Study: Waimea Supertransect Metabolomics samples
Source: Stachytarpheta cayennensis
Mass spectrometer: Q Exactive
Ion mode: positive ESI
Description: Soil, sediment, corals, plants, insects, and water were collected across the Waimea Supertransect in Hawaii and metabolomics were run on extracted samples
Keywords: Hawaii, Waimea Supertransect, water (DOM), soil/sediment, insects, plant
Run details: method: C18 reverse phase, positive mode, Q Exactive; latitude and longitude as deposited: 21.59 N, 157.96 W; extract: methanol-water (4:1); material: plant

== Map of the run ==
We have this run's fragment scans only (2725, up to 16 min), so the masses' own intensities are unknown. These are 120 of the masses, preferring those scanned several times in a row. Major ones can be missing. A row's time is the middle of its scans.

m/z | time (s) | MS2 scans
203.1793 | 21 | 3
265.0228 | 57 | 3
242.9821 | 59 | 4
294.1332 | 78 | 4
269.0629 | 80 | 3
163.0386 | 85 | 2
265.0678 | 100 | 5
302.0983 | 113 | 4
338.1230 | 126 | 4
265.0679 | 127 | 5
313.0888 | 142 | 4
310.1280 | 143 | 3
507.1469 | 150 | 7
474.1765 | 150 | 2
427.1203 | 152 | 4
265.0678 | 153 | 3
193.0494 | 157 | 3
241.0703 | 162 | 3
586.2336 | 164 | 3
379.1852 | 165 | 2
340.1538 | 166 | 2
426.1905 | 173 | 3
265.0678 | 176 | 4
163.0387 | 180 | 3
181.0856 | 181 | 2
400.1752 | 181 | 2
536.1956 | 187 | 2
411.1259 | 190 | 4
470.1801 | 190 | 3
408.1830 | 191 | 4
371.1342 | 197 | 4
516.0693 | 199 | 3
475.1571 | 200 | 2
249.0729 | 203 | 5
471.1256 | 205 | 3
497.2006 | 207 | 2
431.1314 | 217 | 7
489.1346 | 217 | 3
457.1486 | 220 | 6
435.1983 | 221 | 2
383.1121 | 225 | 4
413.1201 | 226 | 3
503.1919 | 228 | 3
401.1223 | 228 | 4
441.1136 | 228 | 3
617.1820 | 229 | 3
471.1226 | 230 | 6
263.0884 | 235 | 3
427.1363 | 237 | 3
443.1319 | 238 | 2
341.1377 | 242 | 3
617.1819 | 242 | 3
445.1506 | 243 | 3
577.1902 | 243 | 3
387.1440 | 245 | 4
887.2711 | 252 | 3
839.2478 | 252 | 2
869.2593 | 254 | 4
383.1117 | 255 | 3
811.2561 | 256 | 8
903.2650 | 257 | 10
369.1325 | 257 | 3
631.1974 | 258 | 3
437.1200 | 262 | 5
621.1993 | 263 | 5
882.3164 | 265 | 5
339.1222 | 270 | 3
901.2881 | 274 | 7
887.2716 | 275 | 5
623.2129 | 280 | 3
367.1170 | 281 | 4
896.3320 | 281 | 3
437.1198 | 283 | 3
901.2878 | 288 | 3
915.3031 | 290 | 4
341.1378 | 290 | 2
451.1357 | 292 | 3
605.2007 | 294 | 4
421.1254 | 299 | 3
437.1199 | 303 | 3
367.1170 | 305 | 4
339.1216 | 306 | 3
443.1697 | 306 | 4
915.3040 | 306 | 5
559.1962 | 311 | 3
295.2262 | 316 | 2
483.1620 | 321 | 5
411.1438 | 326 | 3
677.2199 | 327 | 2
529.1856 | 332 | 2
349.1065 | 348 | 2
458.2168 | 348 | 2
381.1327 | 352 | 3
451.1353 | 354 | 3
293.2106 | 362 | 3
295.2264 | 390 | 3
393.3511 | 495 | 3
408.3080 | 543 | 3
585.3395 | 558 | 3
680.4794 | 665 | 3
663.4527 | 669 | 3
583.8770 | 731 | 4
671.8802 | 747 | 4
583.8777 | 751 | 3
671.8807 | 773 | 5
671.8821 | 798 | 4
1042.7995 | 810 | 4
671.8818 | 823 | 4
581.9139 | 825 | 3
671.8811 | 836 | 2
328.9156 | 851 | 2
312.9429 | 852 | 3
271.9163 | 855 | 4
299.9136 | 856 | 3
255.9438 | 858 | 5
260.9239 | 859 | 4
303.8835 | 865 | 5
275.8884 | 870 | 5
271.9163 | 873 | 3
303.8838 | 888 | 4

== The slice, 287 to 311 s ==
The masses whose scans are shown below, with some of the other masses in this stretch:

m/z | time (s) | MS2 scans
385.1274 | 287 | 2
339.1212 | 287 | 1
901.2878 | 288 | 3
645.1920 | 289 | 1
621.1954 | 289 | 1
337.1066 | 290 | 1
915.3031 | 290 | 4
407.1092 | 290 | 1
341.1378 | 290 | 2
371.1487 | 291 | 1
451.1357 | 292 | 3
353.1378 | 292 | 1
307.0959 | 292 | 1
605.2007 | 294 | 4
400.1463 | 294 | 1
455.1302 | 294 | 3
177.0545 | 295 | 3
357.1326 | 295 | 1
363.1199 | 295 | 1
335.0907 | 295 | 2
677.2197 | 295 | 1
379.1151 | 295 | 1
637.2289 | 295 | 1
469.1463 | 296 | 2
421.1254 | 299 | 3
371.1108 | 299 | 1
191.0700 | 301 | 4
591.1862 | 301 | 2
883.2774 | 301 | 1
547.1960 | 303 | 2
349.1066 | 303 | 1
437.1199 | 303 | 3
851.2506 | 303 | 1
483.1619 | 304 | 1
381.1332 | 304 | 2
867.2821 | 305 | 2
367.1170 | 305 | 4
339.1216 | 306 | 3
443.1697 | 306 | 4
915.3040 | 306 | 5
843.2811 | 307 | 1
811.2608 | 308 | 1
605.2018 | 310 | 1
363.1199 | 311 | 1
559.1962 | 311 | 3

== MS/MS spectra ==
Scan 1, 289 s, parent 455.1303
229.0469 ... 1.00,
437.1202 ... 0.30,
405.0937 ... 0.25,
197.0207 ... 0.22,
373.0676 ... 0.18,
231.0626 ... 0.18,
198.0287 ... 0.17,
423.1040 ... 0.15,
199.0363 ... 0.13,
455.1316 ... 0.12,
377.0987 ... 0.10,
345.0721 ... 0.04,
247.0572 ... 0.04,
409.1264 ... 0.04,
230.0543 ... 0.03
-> Tentative composition C22H24NaO9+.
Fragment ions: m/z 197.0207 C10H6NaO3+; m/z 198.0287 C10H7NaO3+•; m/z 199.0363 C10H8NaO3+; m/z 229.0469 C11H10NaO4+; m/z 231.0626 C11H12NaO4+; m/z 247.0572 C11H12NaO5+; m/z 437.1202 C22H22NaO8+; m/z 455.1316 C22H24NaO9+ precursor

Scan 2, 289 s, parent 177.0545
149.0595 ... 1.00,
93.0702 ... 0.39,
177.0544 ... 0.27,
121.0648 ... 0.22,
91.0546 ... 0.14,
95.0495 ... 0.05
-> Ion formula C10H9O3+; adduct and structure open. Likely class: Benzofurans.
Fragment ions: m/z 91.0546 C7H7+; m/z 93.0702 C7H9+; m/z 95.0495 C6H7O+; m/z 121.0648 C8H9O+; m/z 149.0595 C9H9O2+; m/z 177.0544 C10H9O3+ precursor

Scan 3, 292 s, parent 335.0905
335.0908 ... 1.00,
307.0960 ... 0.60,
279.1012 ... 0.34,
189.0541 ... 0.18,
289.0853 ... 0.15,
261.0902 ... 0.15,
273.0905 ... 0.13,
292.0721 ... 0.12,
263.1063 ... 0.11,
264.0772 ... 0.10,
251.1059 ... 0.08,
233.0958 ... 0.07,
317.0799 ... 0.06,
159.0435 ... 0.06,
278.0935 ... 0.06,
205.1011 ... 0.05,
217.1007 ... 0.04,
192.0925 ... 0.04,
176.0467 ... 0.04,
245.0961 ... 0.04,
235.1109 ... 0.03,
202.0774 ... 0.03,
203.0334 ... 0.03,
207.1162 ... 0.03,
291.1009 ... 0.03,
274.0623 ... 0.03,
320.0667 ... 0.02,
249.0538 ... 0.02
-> Likely formula C20H14O5 ([M+H]+, ion C20H15O5+).
Fragment ions: m/z 159.0435 C10H7O2+; m/z 189.0541 C11H9O3+; m/z 203.0334 C11H7O4+; m/z 205.1011 C16H13+; m/z 217.1007 C17H13+; m/z 233.0958 C17H13O+; m/z 245.0961 C18H13O+; m/z 251.1059 C17H15O2+; m/z 263.1063 C18H15O2+; m/z 273.0905 C19H13O2+; m/z 278.0935 C18H14O3+•; m/z 279.1012 C18H15O3+; m/z 289.0853 C19H13O3+; m/z 291.1009 C19H15O3+; m/z 307.0960 C19H15O4+; m/z 335.0908 C20H15O5+ precursor

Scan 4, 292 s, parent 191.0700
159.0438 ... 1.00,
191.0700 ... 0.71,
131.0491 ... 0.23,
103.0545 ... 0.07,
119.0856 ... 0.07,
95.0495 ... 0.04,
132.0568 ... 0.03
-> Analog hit: Sinapyl alcohol | COc1cc(C=CCO)cc(OC)c1O | [M+H-H2O]+ | delta -2.0157 | -H2. 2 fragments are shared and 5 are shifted. That gives C11H11O3+. The formula is firmer than the structure.
Fragment ions: m/z 95.0495 C6H7O+; m/z 103.0545 C8H7+; m/z 119.0856 C9H11+; m/z 131.0491 C9H7O+; m/z 159.0438 C10H7O2+; m/z 191.0700 C11H11O3+ precursor

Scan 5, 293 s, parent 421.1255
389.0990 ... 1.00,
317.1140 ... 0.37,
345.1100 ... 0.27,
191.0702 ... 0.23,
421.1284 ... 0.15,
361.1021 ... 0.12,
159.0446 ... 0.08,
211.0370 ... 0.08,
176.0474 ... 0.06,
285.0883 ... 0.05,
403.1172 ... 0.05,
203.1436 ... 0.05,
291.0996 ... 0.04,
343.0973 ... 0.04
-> Likely formula C22H22O7 ([M+Na]+, ion C22H22NaO7+).
Fragment ions: m/z 159.0446 C10H7O2+; m/z 191.0702 C11H11O3+; m/z 203.1436 C14H19O+; m/z 211.0370 C11H8NaO3+; m/z 285.0883 C18H14NaO2+; m/z 291.0996 C17H16NaO3+; m/z 345.1100 C20H18NaO4+; m/z 389.0990 C21H18NaO6+; m/z 421.1284 C22H22NaO7+ precursor

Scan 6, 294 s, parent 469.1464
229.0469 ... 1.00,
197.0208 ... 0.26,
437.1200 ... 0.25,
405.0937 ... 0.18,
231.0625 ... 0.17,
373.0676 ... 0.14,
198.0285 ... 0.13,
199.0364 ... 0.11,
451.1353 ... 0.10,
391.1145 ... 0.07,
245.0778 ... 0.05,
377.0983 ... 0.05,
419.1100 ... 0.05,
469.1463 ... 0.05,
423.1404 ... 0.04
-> Tentative composition C23H26NaO9+. Possibly formed in the source.
Fragment ions: m/z 197.0208 C10H6NaO3+; m/z 198.0285 C10H7NaO3+•; m/z 199.0364 C10H8NaO3+; m/z 229.0469 C11H10NaO4+; m/z 231.0625 C11H12NaO4+; m/z 245.0778 C12H14NaO4+; m/z 391.1145 C21H20NaO6+; m/z 437.1200 C22H22NaO8+; m/z 469.1463 C23H26NaO9+ precursor

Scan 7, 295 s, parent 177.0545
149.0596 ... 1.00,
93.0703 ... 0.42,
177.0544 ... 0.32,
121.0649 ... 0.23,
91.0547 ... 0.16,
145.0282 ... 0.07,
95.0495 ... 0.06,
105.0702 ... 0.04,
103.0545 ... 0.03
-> Ion formula C10H9O3+; adduct and structure open.
Fragment ions: m/z 91.0547 C7H7+; m/z 93.0703 C7H9+; m/z 95.0495 C6H7O+; m/z 105.0702 C8H9+; m/z 121.0649 C8H9O+; m/z 145.0282 C9H5O2+; m/z 149.0596 C9H9O2+; m/z 177.0544 C10H9O3+ precursor

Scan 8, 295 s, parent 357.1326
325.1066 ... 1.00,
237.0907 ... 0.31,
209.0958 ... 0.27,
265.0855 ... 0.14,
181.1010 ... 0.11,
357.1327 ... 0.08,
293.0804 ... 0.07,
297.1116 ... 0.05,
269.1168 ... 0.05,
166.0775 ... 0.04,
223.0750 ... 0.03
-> Likely formula C20H20O6 ([M+H]+, ion C20H21O6+).
Fragment ions: m/z 181.1010 C14H13+; m/z 209.0958 C15H13O+; m/z 237.0907 C16H13O2+; m/z 265.0855 C17H13O3+; m/z 269.1168 C17H17O3+; m/z 293.0804 C18H13O4+; m/z 297.1116 C18H17O4+; m/z 325.1066 C19H17O5+; m/z 357.1327 C20H21O6+ precursor

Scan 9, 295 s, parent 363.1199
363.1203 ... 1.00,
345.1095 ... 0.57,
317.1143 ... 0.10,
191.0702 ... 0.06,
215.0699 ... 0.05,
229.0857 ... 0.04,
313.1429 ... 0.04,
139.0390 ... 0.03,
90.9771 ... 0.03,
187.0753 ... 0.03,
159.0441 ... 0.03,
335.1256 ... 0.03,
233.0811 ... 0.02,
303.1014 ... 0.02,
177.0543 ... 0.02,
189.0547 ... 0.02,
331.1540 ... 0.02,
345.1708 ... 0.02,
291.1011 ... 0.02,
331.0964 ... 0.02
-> Losses from the precursor: H2O to 345.1095, CH2O2 to 317.1143. Ranked ion formulas (unconfirmed): C20H20NaO5+ 0.77. Top candidate: [M+Na]+ of C20H20O5. Under C20H20NaO5+: fragments: 345.1095 C20H18NaO4+, 335.1256 C19H20NaO4+, 317.1143 C19H18NaO3+, 233.0811 C13H13O4+, 229.0857 C14H13O3+, 215.0699 C13H11O3+, 191.0702 C11H11O3+, 187.0753 C12H11O2+, 159.0441 C10H7O2+, 139.0390 C7H7O3+.

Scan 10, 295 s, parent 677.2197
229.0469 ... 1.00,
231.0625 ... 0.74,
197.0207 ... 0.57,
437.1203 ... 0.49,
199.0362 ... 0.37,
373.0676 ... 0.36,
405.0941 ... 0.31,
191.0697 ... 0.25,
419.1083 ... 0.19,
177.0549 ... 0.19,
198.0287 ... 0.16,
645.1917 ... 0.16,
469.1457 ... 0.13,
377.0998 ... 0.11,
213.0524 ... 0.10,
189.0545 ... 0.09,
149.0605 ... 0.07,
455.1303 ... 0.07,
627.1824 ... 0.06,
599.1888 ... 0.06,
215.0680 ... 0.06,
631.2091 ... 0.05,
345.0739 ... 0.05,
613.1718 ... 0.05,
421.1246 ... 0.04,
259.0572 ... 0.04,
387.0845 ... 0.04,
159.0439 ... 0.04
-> Likely formula C34H38O13 ([M+Na]+, ion C34H38NaO13+). This scan alone may not settle the call.
Fragment ions: m/z 149.0605 C9H9O2+; m/z 177.0549 C10H9O3+; m/z 189.0545 C11H9O3+; m/z 191.0697 C11H11O3+; m/z 197.0207 C10H6NaO3+; m/z 198.0287 C10H7NaO3+•; m/z 199.0362 C10H8NaO3+; m/z 213.0524 C11H10NaO3+; m/z 215.0680 C11H12NaO3+; m/z 229.0469 C11H10NaO4+; m/z 231.0625 C11H12NaO4+; m/z 259.0572 C12H12NaO5+; m/z 345.0739 C19H14NaO5+; m/z 373.0676 C20H14NaO6+; m/z 377.0998 C20H18NaO6+; m/z 405.0941 C21H18NaO7+; m/z 437.1203 C22H22NaO8+; m/z 599.1888 C32H32NaO10+

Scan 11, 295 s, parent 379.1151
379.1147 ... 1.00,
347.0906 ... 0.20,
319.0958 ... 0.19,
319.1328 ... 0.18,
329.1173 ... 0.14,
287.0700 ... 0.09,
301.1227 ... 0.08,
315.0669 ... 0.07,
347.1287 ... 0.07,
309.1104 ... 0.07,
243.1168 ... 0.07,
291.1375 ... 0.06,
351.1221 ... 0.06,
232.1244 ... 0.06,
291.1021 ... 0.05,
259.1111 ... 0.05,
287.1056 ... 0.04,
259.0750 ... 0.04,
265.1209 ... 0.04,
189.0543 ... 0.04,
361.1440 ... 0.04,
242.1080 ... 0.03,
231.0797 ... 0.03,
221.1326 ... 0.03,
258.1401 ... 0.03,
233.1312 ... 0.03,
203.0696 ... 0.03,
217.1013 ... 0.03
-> Ion formula C20H20NaO6+; adduct and structure open. This ion alone may not settle the call.

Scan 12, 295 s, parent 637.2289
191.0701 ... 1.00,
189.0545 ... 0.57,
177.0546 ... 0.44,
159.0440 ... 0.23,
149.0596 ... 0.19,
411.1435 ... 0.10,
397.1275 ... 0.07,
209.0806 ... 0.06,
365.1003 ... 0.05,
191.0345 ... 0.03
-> Elutes with scan 10, and together they fit one molecule, C34H38O13, as [M+Na]+ there and [M+H-H2O]+ here. From this scan alone: Ranked ion formulas (unconfirmed): C34H37O12+ 0.17.

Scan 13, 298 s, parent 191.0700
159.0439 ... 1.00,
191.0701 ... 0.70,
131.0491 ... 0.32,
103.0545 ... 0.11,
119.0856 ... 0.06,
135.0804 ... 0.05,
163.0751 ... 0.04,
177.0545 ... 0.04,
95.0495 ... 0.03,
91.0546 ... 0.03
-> Ion formula C11H11O3+; adduct and structure open.
Fragment ions: m/z 103.0545 C8H7+; m/z 119.0856 C9H11+; m/z 131.0491 C9H7O+; m/z 135.0804 C9H11O+; m/z 159.0439 C10H7O2+; m/z 163.0751 C10H11O2+; m/z 191.0701 C11H11O3+ precursor

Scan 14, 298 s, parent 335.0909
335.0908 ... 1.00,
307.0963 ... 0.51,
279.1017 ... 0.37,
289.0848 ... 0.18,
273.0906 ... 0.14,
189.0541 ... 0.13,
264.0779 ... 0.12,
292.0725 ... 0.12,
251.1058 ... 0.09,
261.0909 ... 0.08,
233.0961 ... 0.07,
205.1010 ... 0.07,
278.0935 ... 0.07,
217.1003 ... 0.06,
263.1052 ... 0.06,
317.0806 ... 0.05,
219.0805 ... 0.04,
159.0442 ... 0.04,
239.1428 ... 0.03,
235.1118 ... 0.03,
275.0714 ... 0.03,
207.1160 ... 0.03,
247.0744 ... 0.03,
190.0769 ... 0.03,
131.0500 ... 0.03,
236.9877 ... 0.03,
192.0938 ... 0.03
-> Likely formula C20H14O5 ([M+H]+, ion C20H15O5+).
Fragment ions: m/z 131.0500 C9H7O+; m/z 159.0442 C10H7O2+; m/z 189.0541 C11H9O3+; m/z 205.1010 C16H13+; m/z 219.0805 C16H11O+; m/z 233.0961 C17H13O+; m/z 235.1118 C17H15O+; m/z 261.0909 C18H13O2+; m/z 264.0779 C17H12O3+•; m/z 273.0906 C19H13O2+; m/z 275.0714 C18H11O3+; m/z 278.0935 C18H14O3+•; m/z 279.1017 C18H15O3+; m/z 292.0725 C18H12O4+•; m/z 307.0963 C19H15O4+; m/z 317.0806 C20H13O4+; m/z 335.0908 C20H15O5+ precursor

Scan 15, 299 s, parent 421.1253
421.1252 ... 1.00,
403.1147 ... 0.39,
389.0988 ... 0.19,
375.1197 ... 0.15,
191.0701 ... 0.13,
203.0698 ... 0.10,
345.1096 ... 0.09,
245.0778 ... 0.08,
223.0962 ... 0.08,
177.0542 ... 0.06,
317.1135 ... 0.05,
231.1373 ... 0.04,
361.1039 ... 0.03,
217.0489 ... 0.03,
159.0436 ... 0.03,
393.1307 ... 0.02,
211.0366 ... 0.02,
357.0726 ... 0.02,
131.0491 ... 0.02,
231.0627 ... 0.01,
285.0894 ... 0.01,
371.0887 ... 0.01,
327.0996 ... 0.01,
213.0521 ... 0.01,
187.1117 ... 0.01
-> Likely formula C22H22O7 ([M+Na]+, ion C22H22NaO7+).
Fragment ions: m/z 131.0491 C9H7O+; m/z 159.0436 C10H7O2+; m/z 177.0542 C10H9O3+; m/z 191.0701 C11H11O3+; m/z 203.0698 C12H11O3+; m/z 211.0366 C11H8NaO3+; m/z 217.0489 C12H9O4+; m/z 223.0962 C12H15O4+; m/z 231.1373 C15H19O2+; m/z 245.0778 C12H14NaO4+; m/z 345.1096 C20H18NaO4+; m/z 375.1197 C21H20NaO5+; m/z 393.1307 C21H22NaO6+; m/z 403.1147 C22H20NaO6+; m/z 421.1252 C22H22NaO7+ precursor

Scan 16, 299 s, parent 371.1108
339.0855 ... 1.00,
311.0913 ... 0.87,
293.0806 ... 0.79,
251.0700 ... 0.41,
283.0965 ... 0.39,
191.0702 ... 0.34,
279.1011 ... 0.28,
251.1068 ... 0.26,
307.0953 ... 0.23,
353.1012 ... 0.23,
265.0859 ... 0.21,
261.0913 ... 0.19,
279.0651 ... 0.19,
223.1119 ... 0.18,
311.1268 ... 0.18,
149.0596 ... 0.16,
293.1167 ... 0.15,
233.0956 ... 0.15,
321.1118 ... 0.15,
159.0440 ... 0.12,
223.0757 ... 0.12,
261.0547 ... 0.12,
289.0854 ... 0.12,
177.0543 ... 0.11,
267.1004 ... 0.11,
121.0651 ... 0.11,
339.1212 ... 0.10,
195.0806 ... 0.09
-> Tentative composition C20H19O7+.
Fragment ions: m/z 121.0651 C8H9O+; m/z 149.0596 C9H9O2+; m/z 159.0440 C10H7O2+; m/z 177.0543 C10H9O3+; m/z 191.0702 C11H11O3+; m/z 195.0806 C14H11O+; m/z 223.0757 C15H11O2+; m/z 223.1119 C16H15O+; m/z 233.0956 C17H13O+; m/z 251.0700 C16H11O3+; m/z 251.1068 C17H15O2+; m/z 261.0547 C17H9O3+; m/z 261.0913 C18H13O2+; m/z 265.0859 C17H13O3+; m/z 279.0651 C17H11O4+; m/z 279.1011 C18H15O3+; m/z 283.0965 C17H15O4+; m/z 289.0854 C19H13O3+; m/z 293.0806 C18H13O4+; m/z 293.1167 C19H17O3+; m/z 311.0913 C18H15O5+

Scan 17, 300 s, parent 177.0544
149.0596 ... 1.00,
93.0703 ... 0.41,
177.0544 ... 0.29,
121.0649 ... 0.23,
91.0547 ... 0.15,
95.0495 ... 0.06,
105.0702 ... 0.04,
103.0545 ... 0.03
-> Ion formula C10H9O3+; adduct and structure open. Likely class: Benzofurans.
Fragment ions: m/z 91.0547 C7H7+; m/z 93.0703 C7H9+; m/z 95.0495 C6H7O+; m/z 121.0649 C8H9O+; m/z 149.0596 C9H9O2+; m/z 177.0544 C10H9O3+ precursor

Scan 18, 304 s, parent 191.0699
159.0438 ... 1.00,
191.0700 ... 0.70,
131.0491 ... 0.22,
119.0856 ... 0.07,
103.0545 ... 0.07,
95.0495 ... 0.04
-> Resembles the [M+H-H2O]+ spectrum of Sinapyl alcohol (COc1cc(C=CCO)cc(OC)c1O, m/z 193.0859); the precursor differs by -H2. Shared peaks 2, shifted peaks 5. That gives C11H11O3+. The formula is firmer than the structure.
Fragment ions: m/z 95.0495 C6H7O+; m/z 103.0545 C8H7+; m/z 119.0856 C9H11+; m/z 131.0491 C9H7O+; m/z 159.0438 C10H7O2+; m/z 191.0700 C11H11O3+ precursor

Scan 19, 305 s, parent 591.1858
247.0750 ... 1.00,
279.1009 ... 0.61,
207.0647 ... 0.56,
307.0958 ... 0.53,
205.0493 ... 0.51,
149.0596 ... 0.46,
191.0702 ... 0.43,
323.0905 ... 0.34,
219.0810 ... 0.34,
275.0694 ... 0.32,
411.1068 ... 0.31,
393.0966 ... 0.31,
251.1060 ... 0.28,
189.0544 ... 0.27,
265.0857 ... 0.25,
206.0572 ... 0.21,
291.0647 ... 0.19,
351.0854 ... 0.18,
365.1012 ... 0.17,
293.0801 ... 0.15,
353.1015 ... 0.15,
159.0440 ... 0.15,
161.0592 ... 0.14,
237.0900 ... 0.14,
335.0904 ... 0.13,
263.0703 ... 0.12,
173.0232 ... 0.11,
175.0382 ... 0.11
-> Tentative composition C32H31O11+. This ion alone may not settle the call.
Fragment ions: m/z 149.0596 C9H9O2+; m/z 159.0440 C10H7O2+; m/z 161.0592 C10H9O2+; m/z 175.0382 C10H7O3+; m/z 189.0544 C11H9O3+; m/z 191.0702 C11H11O3+; m/z 205.0493 C11H9O4+; m/z 206.0572 C11H10O4+•; m/z 207.0647 C11H11O4+; m/z 219.0810 C16H11O+; m/z 247.0750 C17H11O2+; m/z 251.1060 C17H15O2+; m/z 263.0703 C17H11O3+; m/z 265.0857 C17H13O3+; m/z 279.1009 C18H15O3+; m/z 291.0647 C18H11O4+; m/z 307.0958 C19H15O4+; m/z 353.1015 C20H17O6+; m/z 393.0966 C22H17O7+; m/z 411.1068 C22H19O8+

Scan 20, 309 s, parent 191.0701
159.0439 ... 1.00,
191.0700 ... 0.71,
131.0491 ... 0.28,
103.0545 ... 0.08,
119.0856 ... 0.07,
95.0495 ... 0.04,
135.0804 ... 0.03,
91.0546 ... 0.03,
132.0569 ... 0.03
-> Ion formula C11H11O3+; adduct and structure open.
Fragment ions: m/z 95.0495 C6H7O+; m/z 103.0545 C8H7+; m/z 119.0856 C9H11+; m/z 131.0491 C9H7O+; m/z 159.0439 C10H7O2+; m/z 191.0700 C11H11O3+ precursor

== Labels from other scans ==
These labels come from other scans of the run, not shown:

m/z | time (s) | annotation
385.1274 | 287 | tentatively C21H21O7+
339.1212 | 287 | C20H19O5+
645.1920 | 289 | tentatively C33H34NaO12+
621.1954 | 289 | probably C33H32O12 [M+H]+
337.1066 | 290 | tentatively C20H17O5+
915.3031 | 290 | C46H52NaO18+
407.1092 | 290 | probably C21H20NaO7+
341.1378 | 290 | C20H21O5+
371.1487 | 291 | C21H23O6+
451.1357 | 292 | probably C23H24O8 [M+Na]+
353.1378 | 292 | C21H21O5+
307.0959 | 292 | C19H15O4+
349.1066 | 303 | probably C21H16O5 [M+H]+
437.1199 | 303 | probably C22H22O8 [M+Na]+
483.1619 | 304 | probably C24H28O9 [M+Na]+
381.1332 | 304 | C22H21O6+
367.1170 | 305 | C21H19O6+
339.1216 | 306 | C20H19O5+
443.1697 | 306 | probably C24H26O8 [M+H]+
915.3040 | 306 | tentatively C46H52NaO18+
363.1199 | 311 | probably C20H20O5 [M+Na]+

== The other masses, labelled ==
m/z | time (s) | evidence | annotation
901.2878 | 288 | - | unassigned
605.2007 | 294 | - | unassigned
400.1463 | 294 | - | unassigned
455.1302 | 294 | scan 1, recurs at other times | tentatively C22H24NaO9+ (perhaps background, or a peak's tail)
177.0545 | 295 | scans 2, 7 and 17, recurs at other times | C10H9O3+ (perhaps background, or a peak's tail)
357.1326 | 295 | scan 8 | probably C20H20O6 [M+H]+
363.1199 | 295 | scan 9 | unassigned
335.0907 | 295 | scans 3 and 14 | probably C20H14O5 [M+H]+
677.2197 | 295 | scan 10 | probably C34H38O13 [M+Na]+
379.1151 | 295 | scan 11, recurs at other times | probably C20H20NaO6+ (perhaps background, or a peak's tail)
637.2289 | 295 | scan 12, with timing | probably [M+H-H2O]+ of the molecule that gives 677.2197 (C34H38O13)
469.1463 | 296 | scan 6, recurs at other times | tentatively C23H26NaO9+ (perhaps background, or a peak's tail)
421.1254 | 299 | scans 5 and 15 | probably C22H22O7 [M+Na]+
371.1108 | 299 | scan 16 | tentatively C20H19O7+
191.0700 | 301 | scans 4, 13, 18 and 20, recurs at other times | C11H11O3+ (perhaps background, or a peak's tail)
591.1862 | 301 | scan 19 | tentatively C32H31O11+
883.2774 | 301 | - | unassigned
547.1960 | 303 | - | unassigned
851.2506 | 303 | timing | probably [2M+Na]+ of the molecule that gives 437.1199 (C22H22O8)
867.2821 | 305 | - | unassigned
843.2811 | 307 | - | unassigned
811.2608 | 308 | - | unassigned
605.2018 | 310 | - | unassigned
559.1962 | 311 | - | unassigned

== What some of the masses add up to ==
- At 295 s, 2 masses probably come from one molecule, C34H38O13: 677.2197 [M+Na]+ and 637.2289 [M+H-H2O]+.
- At 303 s, 2 masses probably come from one molecule, C22H22O8: 437.1199 [M+Na]+ and 851.2506 [2M+Na]+.